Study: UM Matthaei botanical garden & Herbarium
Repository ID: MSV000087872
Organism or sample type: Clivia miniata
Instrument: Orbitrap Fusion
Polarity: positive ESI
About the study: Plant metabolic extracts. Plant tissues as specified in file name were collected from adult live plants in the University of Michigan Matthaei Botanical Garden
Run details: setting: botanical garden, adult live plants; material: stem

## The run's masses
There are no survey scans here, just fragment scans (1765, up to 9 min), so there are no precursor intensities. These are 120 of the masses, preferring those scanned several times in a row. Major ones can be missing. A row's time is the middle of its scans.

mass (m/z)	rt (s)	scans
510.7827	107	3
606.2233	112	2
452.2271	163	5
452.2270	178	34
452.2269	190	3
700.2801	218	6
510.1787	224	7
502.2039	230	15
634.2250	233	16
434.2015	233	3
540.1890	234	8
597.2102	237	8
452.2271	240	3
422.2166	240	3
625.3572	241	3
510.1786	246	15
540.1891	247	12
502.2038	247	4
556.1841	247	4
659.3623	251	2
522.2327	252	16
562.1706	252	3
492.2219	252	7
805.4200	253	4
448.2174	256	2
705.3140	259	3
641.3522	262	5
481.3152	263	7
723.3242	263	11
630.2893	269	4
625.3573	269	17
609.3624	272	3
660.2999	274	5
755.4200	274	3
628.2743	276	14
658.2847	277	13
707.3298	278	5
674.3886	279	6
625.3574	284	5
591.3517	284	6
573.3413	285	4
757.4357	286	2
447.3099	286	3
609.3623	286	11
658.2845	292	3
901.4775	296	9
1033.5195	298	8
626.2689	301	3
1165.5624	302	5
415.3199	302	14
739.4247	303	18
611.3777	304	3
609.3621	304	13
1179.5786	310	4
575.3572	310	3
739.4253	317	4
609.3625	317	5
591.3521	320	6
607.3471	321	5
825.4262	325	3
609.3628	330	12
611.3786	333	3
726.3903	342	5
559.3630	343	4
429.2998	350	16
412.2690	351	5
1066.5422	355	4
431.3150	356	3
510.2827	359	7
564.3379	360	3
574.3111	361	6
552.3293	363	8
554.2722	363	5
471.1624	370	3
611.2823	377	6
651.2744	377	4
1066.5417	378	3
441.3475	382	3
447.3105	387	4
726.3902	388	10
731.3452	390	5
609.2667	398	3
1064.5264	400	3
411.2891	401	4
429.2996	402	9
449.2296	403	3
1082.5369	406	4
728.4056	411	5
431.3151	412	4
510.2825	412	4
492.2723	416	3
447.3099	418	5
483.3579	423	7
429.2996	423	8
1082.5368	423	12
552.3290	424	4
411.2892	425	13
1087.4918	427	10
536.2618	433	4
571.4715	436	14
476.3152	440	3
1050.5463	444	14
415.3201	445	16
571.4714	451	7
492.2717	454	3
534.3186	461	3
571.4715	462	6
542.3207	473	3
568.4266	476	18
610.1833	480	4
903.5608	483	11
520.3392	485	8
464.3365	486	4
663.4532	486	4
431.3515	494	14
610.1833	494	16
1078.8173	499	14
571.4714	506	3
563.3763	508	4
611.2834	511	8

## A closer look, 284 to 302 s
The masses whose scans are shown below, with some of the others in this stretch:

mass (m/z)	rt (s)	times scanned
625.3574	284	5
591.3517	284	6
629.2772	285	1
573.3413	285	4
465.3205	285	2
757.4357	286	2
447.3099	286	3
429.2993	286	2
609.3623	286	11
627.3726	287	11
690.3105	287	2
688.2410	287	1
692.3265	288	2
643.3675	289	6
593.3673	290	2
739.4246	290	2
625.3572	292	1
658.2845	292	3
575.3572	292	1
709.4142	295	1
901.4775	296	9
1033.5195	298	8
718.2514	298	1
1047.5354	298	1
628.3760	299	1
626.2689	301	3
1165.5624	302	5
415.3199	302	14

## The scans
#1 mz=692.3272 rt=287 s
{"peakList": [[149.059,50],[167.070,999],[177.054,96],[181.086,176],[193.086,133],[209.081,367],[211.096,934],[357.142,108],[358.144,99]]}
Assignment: Likely formula C35H46O13 ([M+NH4]+, ion C35H50NO13+). (p = 0.96).
Peak formulas, by exact mass:
m/z 358.144 C23H20NO3+
m/z 357.142 C16H23NO8+•
m/z 211.096 C11H15O4+
m/z 209.081 C11H13O4+
m/z 193.086 C11H13O3+
m/z 181.086 C10H13O3+
m/z 177.054 C10H9O3+
m/z 167.070 C9H11O3+
m/z 149.059 C9H9O2+

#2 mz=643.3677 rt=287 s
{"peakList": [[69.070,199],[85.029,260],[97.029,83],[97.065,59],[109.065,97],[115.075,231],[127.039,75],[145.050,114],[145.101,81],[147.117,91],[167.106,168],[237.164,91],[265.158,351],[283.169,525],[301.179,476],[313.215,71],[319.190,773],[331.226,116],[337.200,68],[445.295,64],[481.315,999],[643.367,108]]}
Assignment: Likely formula C33H54O12 ([M+H]+, ion C33H55O12+). (p = 0.99).
Peak formulas, by exact mass:
m/z 643.367 C33H55O12+ precursor
m/z 481.315 C27H45O7+ loss of C6H10O5
m/z 445.295 C27H41O5+ loss of C6H14O7
m/z 337.200 C19H29O5+
m/z 331.226 C21H31O3+
m/z 319.190 C19H27O4+
m/z 313.215 C21H29O2+
m/z 301.179 C19H25O3+
m/z 283.169 C19H23O2+
m/z 265.158 C19H21O+
m/z 237.164 C18H21+
m/z 167.106 C10H15O2+
m/z 147.117 C11H15+
m/z 145.101 C11H13+
m/z 145.050 C6H9O4+
m/z 127.039 C6H7O3+
m/z 115.075 C6H11O2+
m/z 109.065 C7H9O+
m/z 97.065 C6H9O+
m/z 97.029 C5H5O2+
m/z 85.029 C4H5O2+
m/z 69.070 C5H9+

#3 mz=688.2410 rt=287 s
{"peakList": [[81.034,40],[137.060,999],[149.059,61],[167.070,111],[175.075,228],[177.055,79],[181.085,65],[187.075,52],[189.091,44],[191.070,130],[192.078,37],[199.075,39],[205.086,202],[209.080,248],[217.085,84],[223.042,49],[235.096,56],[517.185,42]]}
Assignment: Candidate ion formulas, none certain: C37H38NO12+ 0.12.

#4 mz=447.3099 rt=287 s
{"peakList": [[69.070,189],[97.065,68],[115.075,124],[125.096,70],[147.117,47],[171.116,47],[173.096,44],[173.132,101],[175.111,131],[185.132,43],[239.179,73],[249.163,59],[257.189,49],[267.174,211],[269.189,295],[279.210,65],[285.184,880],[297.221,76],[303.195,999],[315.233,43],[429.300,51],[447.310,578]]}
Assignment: Composition C27H43O5+; not identified further. (p = 1.00).
Peak formulas, by exact mass:
m/z 447.310 C27H43O5+ precursor
m/z 429.300 C27H41O4+ loss of H2O
m/z 315.233 C21H31O2+ loss of C6H12O3
m/z 303.195 C19H27O3+ loss of C8H16O2
m/z 297.221 C21H29O+ loss of C6H14O4
m/z 285.184 C19H25O2+ loss of C8H18O3
m/z 269.189 C19H25O+ loss of C8H18O4
m/z 257.189 C18H25O+ loss of C9H18O4
m/z 239.179 C18H23+
m/z 185.132 C14H17+
m/z 175.111 C12H15O+
m/z 173.132 C13H17+
m/z 173.096 C12H13O+
m/z 171.116 C13H15+
m/z 147.117 C11H15+
m/z 125.096 C8H13O+
m/z 115.075 C6H11O2+
m/z 97.065 C6H9O+
m/z 69.070 C5H9+

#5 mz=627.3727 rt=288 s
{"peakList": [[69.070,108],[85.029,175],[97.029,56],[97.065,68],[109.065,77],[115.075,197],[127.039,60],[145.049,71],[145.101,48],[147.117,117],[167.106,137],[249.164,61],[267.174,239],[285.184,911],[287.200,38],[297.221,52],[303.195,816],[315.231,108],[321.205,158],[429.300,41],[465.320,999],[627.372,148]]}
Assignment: Likely formula C33H54O11 ([M+H]+, ion C33H55O11+). (p = 0.96).
Peak formulas, by exact mass:
m/z 627.372 C33H55O11+ precursor
m/z 465.320 C27H45O6+ loss of C6H10O5
m/z 429.300 C27H41O4+ loss of C6H14O7
m/z 321.205 C19H29O4+
m/z 315.231 C21H31O2+
m/z 303.195 C19H27O3+
m/z 297.221 C21H29O+
m/z 285.184 C19H25O2+
m/z 267.174 C19H23O+
m/z 249.164 C19H21+
m/z 167.106 C10H15O2+
m/z 147.117 C11H15+
m/z 145.101 C11H13+
m/z 145.049 C6H9O4+
m/z 127.039 C6H7O3+
m/z 115.075 C6H11O2+
m/z 109.065 C7H9O+
m/z 97.065 C6H9O+
m/z 97.029 C5H5O2+
m/z 85.029 C4H5O2+
m/z 69.070 C5H9+

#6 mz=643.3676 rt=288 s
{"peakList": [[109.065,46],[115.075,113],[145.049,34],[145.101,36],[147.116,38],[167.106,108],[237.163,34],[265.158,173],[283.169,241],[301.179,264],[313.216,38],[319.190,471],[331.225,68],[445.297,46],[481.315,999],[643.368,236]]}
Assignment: Likely formula C33H54O12 ([M+H]+, ion C33H55O12+). (p = 0.97). Likely class: Steroids and steroid derivatives.
Peak formulas, by exact mass:
m/z 643.368 C33H55O12+ precursor
m/z 481.315 C27H45O7+ loss of C6H10O5
m/z 445.297 C27H41O5+ loss of C6H14O7
m/z 331.225 C21H31O3+
m/z 319.190 C19H27O4+
m/z 301.179 C19H25O3+
m/z 283.169 C19H23O2+
m/z 265.158 C19H21O+
m/z 167.106 C10H15O2+
m/z 115.075 C6H11O2+
m/z 109.065 C7H9O+

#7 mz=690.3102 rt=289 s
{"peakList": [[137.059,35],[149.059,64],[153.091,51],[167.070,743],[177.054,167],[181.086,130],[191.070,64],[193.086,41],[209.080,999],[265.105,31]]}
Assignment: Likely formula C35H44O13 ([M+NH4]+, ion C35H48NO13+). (p = 0.90).
Peak formulas, by exact mass:
m/z 209.080 C11H13O4+
m/z 193.086 C11H13O3+
m/z 191.070 C11H11O3+
m/z 181.086 C10H13O3+
m/z 177.054 C10H9O3+
m/z 167.070 C9H11O3+
m/z 153.091 C9H13O2+
m/z 149.059 C9H9O2+

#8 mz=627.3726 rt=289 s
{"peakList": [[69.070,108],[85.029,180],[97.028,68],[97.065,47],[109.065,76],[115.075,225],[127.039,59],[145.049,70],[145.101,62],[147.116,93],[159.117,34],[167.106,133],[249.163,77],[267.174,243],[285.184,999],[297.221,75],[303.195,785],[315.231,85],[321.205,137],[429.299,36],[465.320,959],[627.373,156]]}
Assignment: Likely formula C33H54O11 ([M+H]+, ion C33H55O11+). (p = 0.96).
Peak formulas, by exact mass:
m/z 627.373 C33H55O11+ precursor
m/z 465.320 C27H45O6+ loss of C6H10O5
m/z 321.205 C19H29O4+
m/z 315.231 C21H31O2+
m/z 303.195 C19H27O3+
m/z 297.221 C21H29O+
m/z 285.184 C19H25O2+
m/z 267.174 C19H23O+
m/z 249.163 C19H21+
m/z 167.106 C10H15O2+
m/z 147.116 C11H15+
m/z 145.101 C11H13+
m/z 145.049 C6H9O4+
m/z 127.039 C6H7O3+
m/z 115.075 C6H11O2+
m/z 109.065 C7H9O+
m/z 97.065 C6H9O+
m/z 97.028 C5H5O2+
m/z 85.029 C4H5O2+
m/z 69.070 C5H9+

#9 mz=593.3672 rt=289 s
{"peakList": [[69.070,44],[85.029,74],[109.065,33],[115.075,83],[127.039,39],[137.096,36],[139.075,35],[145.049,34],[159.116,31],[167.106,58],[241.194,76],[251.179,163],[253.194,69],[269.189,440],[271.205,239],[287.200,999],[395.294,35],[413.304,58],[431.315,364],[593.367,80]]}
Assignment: Likely formula C33H52O9 ([M+H]+, ion C33H53O9+). (p = 0.73).
Peak formulas, by exact mass:
m/z 593.367 C33H53O9+ precursor
m/z 431.315 C27H43O4+ loss of C6H10O5
m/z 413.304 C27H41O3+ loss of C6H12O6
m/z 287.200 C19H27O2+
m/z 271.205 C19H27O+
m/z 269.189 C19H25O+
m/z 253.194 C19H25+
m/z 251.179 C19H23+
m/z 241.194 C18H25+
m/z 167.106 C10H15O2+
m/z 115.075 C6H11O2+
m/z 85.029 C4H5O2+
m/z 69.070 C5H9+

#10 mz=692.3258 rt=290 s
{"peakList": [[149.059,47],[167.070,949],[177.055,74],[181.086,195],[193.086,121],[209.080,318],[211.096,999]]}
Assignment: Likely formula C35H46O13 ([M+NH4]+, ion C35H50NO13+). (p = 0.96).
Peak formulas, by exact mass:
m/z 211.096 C11H15O4+
m/z 209.080 C11H13O4+
m/z 193.086 C11H13O3+
m/z 181.086 C10H13O3+
m/z 177.055 C10H9O3+
m/z 167.070 C9H11O3+
m/z 149.059 C9H9O2+

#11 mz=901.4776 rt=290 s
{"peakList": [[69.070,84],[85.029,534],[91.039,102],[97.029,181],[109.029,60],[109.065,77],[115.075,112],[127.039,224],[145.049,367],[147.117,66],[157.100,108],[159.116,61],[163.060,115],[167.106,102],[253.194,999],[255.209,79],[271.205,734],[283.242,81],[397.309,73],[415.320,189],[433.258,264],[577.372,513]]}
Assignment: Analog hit: Protogracillin | CC(CCC1(O)OC2CC3C4CC=C5CC(OC6OC(CO)C(O)C(OC7OC(CO)C(O)C(O)C7O)C6OC6OC(C)C(O)C(O)C6O)CCC5(C)C4CCC3(C)C2C1C)COC1OC(CO)C(O)C(O)C1O | [M+H-H2O]+ | delta -146.0579 | -C6H10O4. Ion formula C45H73O18+. The scaffold is a hypothesis.
Peak formulas, by exact mass:
m/z 577.372 C33H53O8+
m/z 415.320 C27H43O3+
m/z 397.309 C27H41O2+
m/z 283.242 C21H31+
m/z 271.205 C19H27O+
m/z 253.194 C19H25+
m/z 167.106 C10H15O2+
m/z 163.060 C6H11O5+
m/z 159.116 C12H15+
m/z 157.100 C12H13+
m/z 147.117 C11H15+
m/z 145.049 C6H9O4+
m/z 127.039 C6H7O3+
m/z 115.075 C6H11O2+
m/z 109.065 C7H9O+
m/z 109.029 C6H5O2+
m/z 97.029 C5H5O2+
m/z 85.029 C4H5O2+
m/z 69.070 C5H9+

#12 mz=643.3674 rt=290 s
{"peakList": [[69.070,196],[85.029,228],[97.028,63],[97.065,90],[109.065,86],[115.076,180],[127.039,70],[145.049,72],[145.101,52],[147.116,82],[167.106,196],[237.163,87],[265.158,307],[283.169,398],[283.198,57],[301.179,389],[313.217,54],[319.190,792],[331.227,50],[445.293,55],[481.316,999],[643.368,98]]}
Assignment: Likely formula C33H54O12 ([M+H]+, ion C33H55O12+). (p = 0.99).
Peak formulas, by exact mass:
m/z 643.368 C33H55O12+ precursor
m/z 481.316 C27H45O7+ loss of C6H10O5
m/z 331.227 C21H31O3+
m/z 319.190 C19H27O4+
m/z 313.217 C21H29O2+
m/z 301.179 C19H25O3+
m/z 283.169 C19H23O2+
m/z 265.158 C19H21O+
m/z 237.163 C18H21+
m/z 167.106 C10H15O2+
m/z 147.116 C11H15+
m/z 145.101 C11H13+
m/z 145.049 C6H9O4+
m/z 127.039 C6H7O3+
m/z 115.076 C6H11O2+
m/z 109.065 C7H9O+
m/z 97.065 C6H9O+
m/z 97.028 C5H5O2+
m/z 85.029 C4H5O2+
m/z 69.070 C5H9+

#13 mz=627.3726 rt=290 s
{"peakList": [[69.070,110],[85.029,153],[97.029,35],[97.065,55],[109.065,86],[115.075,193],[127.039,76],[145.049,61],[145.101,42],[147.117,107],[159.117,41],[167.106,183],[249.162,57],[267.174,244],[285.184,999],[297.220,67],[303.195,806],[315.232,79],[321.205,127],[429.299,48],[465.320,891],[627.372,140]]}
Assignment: Likely formula C33H54O11 ([M+H]+, ion C33H55O11+). (p = 0.96). Likely class: Steroids and steroid derivatives.
Peak formulas, by exact mass:
m/z 627.372 C33H55O11+ precursor
m/z 465.320 C27H45O6+ loss of C6H10O5
m/z 429.299 C27H41O4+ loss of C6H14O7
m/z 321.205 C19H29O4+
m/z 315.232 C21H31O2+
m/z 303.195 C19H27O3+
m/z 285.184 C19H25O2+
m/z 267.174 C19H23O+
m/z 167.106 C10H15O2+
m/z 159.117 C12H15+
m/z 147.117 C11H15+
m/z 145.101 C11H13+
m/z 145.049 C6H9O4+
m/z 127.039 C6H7O3+
m/z 115.075 C6H11O2+
m/z 109.065 C7H9O+
m/z 97.065 C6H9O+
m/z 85.029 C4H5O2+
m/z 69.070 C5H9+

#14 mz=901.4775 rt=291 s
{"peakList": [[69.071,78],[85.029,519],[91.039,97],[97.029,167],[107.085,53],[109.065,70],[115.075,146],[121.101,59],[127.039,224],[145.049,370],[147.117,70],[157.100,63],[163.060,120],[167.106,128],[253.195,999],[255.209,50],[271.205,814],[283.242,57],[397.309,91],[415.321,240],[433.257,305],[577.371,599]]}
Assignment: Composition C45H73O18+; not identified further. (p = 0.99). Likely class: Steroids and steroid derivatives.
Peak formulas, by exact mass:
m/z 577.371 C33H53O8+
m/z 433.257 C25H37O6+
m/z 415.321 C27H43O3+
m/z 397.309 C27H41O2+
m/z 283.242 C21H31+
m/z 271.205 C19H27O+
m/z 253.195 C19H25+
m/z 167.106 C10H15O2+
m/z 163.060 C6H11O5+
m/z 157.100 C12H13+
m/z 147.117 C11H15+
m/z 145.049 C6H9O4+
m/z 127.039 C6H7O3+
m/z 121.101 C9H13+
m/z 115.075 C6H11O2+
m/z 109.065 C7H9O+
m/z 107.085 C8H11+
m/z 97.029 C5H5O2+
m/z 91.039 C3H7O3+
m/z 85.029 C4H5O2+
m/z 69.071 C5H9+

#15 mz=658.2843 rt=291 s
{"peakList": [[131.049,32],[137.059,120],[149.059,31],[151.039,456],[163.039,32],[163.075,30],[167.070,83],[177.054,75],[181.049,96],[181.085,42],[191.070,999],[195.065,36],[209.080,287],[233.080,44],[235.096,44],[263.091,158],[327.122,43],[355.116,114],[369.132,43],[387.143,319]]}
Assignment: Likely formula C34H40O12 ([M+NH4]+, ion C34H44NO12+). (p = 0.98).
Peak formulas, by exact mass:
m/z 387.143 C21H23O7+
m/z 369.132 C21H21O6+
m/z 355.116 C20H19O6+
m/z 327.122 C19H19O5+
m/z 263.091 C14H15O5+
m/z 235.096 C13H15O4+
m/z 233.080 C13H13O4+
m/z 209.080 C11H13O4+
m/z 191.070 C11H11O3+
m/z 181.049 C9H9O4+
m/z 177.054 C10H9O3+
m/z 167.070 C9H11O3+
m/z 151.039 C8H7O3+
m/z 137.059 C8H9O2+

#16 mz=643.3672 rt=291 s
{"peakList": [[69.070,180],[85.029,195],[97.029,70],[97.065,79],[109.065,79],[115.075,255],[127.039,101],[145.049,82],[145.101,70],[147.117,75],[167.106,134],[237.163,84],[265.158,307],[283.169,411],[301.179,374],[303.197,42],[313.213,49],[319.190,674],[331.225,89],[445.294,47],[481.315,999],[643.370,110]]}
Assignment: Likely formula C33H54O12 ([M+H]+, ion C33H55O12+). (p = 0.99). Likely class: Steroids and steroid derivatives.
Peak formulas, by exact mass:
m/z 643.370 C33H55O12+ precursor
m/z 481.315 C27H45O7+ loss of C6H10O5
m/z 445.294 C27H41O5+ loss of C6H14O7
m/z 319.190 C19H27O4+
m/z 303.197 C19H27O3+
m/z 301.179 C19H25O3+
m/z 283.169 C19H23O2+
m/z 265.158 C19H21O+
m/z 237.163 C18H21+
m/z 167.106 C10H15O2+
m/z 147.117 C11H15+
m/z 145.101 C11H13+
m/z 145.049 C6H9O4+
m/z 127.039 C6H7O3+
m/z 115.075 C6H11O2+
m/z 109.065 C7H9O+
m/z 97.065 C6H9O+
m/z 97.029 C5H5O2+
m/z 85.029 C4H5O2+
m/z 69.070 C5H9+

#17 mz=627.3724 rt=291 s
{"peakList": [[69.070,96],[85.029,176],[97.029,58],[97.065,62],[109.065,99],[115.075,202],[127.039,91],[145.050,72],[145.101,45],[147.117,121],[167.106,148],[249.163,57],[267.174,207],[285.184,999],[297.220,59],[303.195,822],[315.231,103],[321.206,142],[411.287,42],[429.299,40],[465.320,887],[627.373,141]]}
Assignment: Composition C33H55O11+; not identified further. (p = 1.00).
Peak formulas, by exact mass:
m/z 627.373 C33H55O11+ precursor
m/z 465.320 C27H45O6+ loss of C6H10O5
m/z 429.299 C27H41O4+ loss of C6H14O7
m/z 321.206 C19H29O4+
m/z 315.231 C21H31O2+
m/z 303.195 C19H27O3+
m/z 285.184 C19H25O2+
m/z 267.174 C19H23O+
m/z 249.163 C19H21+
m/z 167.106 C10H15O2+
m/z 147.117 C11H15+
m/z 145.101 C11H13+
m/z 145.050 C6H9O4+
m/z 127.039 C6H7O3+
m/z 115.075 C6H11O2+
m/z 109.065 C7H9O+
m/z 97.065 C6H9O+
m/z 97.029 C5H5O2+
m/z 85.029 C4H5O2+
m/z 69.070 C5H9+

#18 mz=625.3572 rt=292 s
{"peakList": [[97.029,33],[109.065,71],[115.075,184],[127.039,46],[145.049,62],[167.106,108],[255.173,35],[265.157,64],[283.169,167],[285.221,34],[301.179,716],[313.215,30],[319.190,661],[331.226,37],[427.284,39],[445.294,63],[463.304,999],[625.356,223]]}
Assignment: Likely formula C33H52O11 ([M+H]+, ion C33H53O11+). (p = 0.84). Likely class: Steroids and steroid derivatives.
Peak formulas, by exact mass:
m/z 625.356 C33H53O11+ precursor
m/z 463.304 C27H43O6+ loss of C6H10O5
m/z 445.294 C27H41O5+ loss of C6H12O6
m/z 319.190 C19H27O4+
m/z 301.179 C19H25O3+
m/z 283.169 C19H23O2+
m/z 167.106 C10H15O2+
m/z 145.049 C6H9O4+
m/z 127.039 C6H7O3+
m/z 115.075 C6H11O2+
m/z 109.065 C7H9O+

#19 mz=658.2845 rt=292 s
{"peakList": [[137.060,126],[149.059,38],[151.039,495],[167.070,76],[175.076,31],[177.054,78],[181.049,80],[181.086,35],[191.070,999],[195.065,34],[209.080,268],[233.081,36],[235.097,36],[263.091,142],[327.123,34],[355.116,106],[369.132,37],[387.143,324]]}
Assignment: Likely formula C34H40O12 ([M+NH4]+, ion C34H44NO12+). (p = 0.98).
Peak formulas, by exact mass:
m/z 387.143 C21H23O7+
m/z 355.116 C20H19O6+
m/z 263.091 C14H15O5+
m/z 209.080 C11H13O4+
m/z 191.070 C11H11O3+
m/z 181.049 C9H9O4+
m/z 177.054 C10H9O3+
m/z 167.070 C9H11O3+
m/z 151.039 C8H7O3+
m/z 137.060 C8H9O2+

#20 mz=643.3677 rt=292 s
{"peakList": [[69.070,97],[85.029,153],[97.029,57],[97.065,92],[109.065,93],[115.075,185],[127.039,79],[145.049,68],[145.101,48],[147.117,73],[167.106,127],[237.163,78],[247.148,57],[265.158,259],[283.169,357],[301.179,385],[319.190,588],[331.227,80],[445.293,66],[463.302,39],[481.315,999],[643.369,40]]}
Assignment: Likely formula C33H54O12 ([M+H]+, ion C33H55O12+). (p = 0.99).
Peak formulas, by exact mass:
m/z 643.369 C33H55O12+ precursor
m/z 481.315 C27H45O7+ loss of C6H10O5
m/z 445.293 C27H41O5+ loss of C6H14O7
m/z 331.227 C21H31O3+
m/z 319.190 C19H27O4+
m/z 301.179 C19H25O3+
m/z 283.169 C19H23O2+
m/z 265.158 C19H21O+
m/z 247.148 C19H19+
m/z 237.163 C18H21+
m/z 167.106 C10H15O2+
m/z 147.117 C11H15+
m/z 145.101 C11H13+
m/z 145.049 C6H9O4+
m/z 127.039 C6H7O3+
m/z 115.075 C6H11O2+
m/z 109.065 C7H9O+
m/z 97.065 C6H9O+
m/z 97.029 C5H5O2+
m/z 85.029 C4H5O2+
m/z 69.070 C5H9+

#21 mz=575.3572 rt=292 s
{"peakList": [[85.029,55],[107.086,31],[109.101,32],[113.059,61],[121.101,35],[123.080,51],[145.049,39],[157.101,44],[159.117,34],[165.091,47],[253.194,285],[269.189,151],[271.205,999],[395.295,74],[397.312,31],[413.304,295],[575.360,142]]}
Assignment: Composition C33H51O8+; not identified further. (p = 1.00).
Peak formulas, by exact mass:
m/z 575.360 C33H51O8+ precursor
m/z 413.304 C27H41O3+ loss of C6H10O5
m/z 395.295 C27H39O2+ loss of C6H12O6
m/z 271.205 C19H27O+
m/z 269.189 C19H25O+
m/z 253.194 C19H25+
m/z 165.091 C10H13O2+
m/z 157.101 C12H13+
m/z 123.080 C8H11O+
m/z 113.059 C6H9O2+
m/z 85.029 C4H5O2+

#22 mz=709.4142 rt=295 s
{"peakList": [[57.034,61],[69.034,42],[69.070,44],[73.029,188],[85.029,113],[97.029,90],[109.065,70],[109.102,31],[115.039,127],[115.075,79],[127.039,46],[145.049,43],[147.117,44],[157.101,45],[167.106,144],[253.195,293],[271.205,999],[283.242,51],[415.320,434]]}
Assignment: Likely formula C38H60O12 ([M+H]+, ion C38H61O12+). (p = 0.87).
Candidates for C38H60O12 [M+H]+, with the chance of each:
Sprengerinin A, CC1CCC2(OC1)OC1CC3C4CC=C5CC(OC6OC(CO)C(OC7OCC(O)C(O)C7O)C(O)C6O)CCC5(C)C4CCC3(C)C1C2C (0.10)
CC1CCC2(OC1)OC1CC3C4CC=C5CC(OC6OC(COC7OCC(O)C(O)C7O)C(O)C(O)C6O)CCC5(C)C4CCC3(C)C1C2C (0.10)
CC1CCC2(OC1)OC1CC3C4CC=C5CC(OC6OC(CO)C(O)C(O)C6OC6OCC(O)C(O)C6O)CCC5(C)C4CCC3(C)C1C2C (0.06)
other (0.74)
Peak formulas, by exact mass:
m/z 415.320 C27H43O3+
m/z 283.242 C21H31+
m/z 271.205 C19H27O+
m/z 253.195 C19H25+
m/z 167.106 C10H15O2+
m/z 157.101 C12H13+
m/z 147.117 C11H15+
m/z 145.049 C6H9O4+
m/z 127.039 C6H7O3+
m/z 115.075 C6H11O2+
m/z 115.039 C5H7O3+
m/z 109.065 C7H9O+
m/z 97.029 C5H5O2+
m/z 85.029 C4H5O2+
m/z 73.029 C3H5O2+
m/z 69.070 C5H9+
m/z 69.034 C4H5O+
m/z 57.034 C3H5O+

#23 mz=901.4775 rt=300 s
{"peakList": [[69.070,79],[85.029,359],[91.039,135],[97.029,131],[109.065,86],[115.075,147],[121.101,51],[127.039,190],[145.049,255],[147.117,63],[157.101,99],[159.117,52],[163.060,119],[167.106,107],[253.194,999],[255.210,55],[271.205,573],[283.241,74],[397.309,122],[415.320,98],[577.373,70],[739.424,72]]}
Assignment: Composition C45H73O18+; not identified further. (p = 0.99).
Peak formulas, by exact mass:
m/z 739.424 C39H63O13+ loss of C6H10O5
m/z 577.373 C33H53O8+
m/z 415.320 C27H43O3+
m/z 397.309 C27H41O2+
m/z 283.241 C21H31+
m/z 271.205 C19H27O+
m/z 255.210 C19H27+
m/z 253.194 C19H25+
m/z 167.106 C10H15O2+
m/z 163.060 C6H11O5+
m/z 159.117 C12H15+
m/z 157.101 C12H13+
m/z 147.117 C11H15+
m/z 145.049 C6H9O4+
m/z 127.039 C6H7O3+
m/z 121.101 C9H13+
m/z 115.075 C6H11O2+
m/z 109.065 C7H9O+
m/z 97.029 C5H5O2+
m/z 91.039 C3H7O3+
m/z 85.029 C4H5O2+
m/z 69.070 C5H9+

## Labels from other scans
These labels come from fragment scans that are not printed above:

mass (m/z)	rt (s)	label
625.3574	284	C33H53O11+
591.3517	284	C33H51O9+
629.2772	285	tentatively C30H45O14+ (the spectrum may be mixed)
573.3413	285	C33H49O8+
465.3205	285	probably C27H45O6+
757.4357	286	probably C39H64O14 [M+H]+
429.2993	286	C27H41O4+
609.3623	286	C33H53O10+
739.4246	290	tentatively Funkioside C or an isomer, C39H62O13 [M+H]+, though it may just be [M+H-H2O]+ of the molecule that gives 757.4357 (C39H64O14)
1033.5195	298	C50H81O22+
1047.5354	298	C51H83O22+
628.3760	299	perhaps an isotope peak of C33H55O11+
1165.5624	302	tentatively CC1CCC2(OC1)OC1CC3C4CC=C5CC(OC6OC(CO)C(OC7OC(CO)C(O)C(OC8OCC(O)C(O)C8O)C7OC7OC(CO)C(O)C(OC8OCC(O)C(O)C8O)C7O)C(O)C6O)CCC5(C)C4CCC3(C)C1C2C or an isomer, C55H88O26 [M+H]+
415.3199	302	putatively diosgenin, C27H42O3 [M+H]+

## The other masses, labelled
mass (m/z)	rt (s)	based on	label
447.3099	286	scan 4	C27H43O5+
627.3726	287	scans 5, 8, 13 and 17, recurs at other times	probably C33H54O11 [M+H]+ (perhaps background, or a peak's tail)
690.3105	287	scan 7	probably C35H44O13 [M+NH4]+
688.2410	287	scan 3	unknown
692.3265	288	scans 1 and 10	probably C35H46O13 [M+NH4]+
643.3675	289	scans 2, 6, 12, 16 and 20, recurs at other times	probably C33H54O12 [M+H]+ (perhaps background, or a peak's tail)
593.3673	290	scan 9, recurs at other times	probably C33H52O9 [M+H]+ (perhaps background, or a peak's tail)
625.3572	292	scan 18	probably C33H52O11 [M+H]+
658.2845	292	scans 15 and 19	probably C34H40O12 [M+NH4]+
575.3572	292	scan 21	C33H51O8+
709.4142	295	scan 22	probably C38H60O12 [M+H]+
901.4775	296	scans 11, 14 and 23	C45H73O18+
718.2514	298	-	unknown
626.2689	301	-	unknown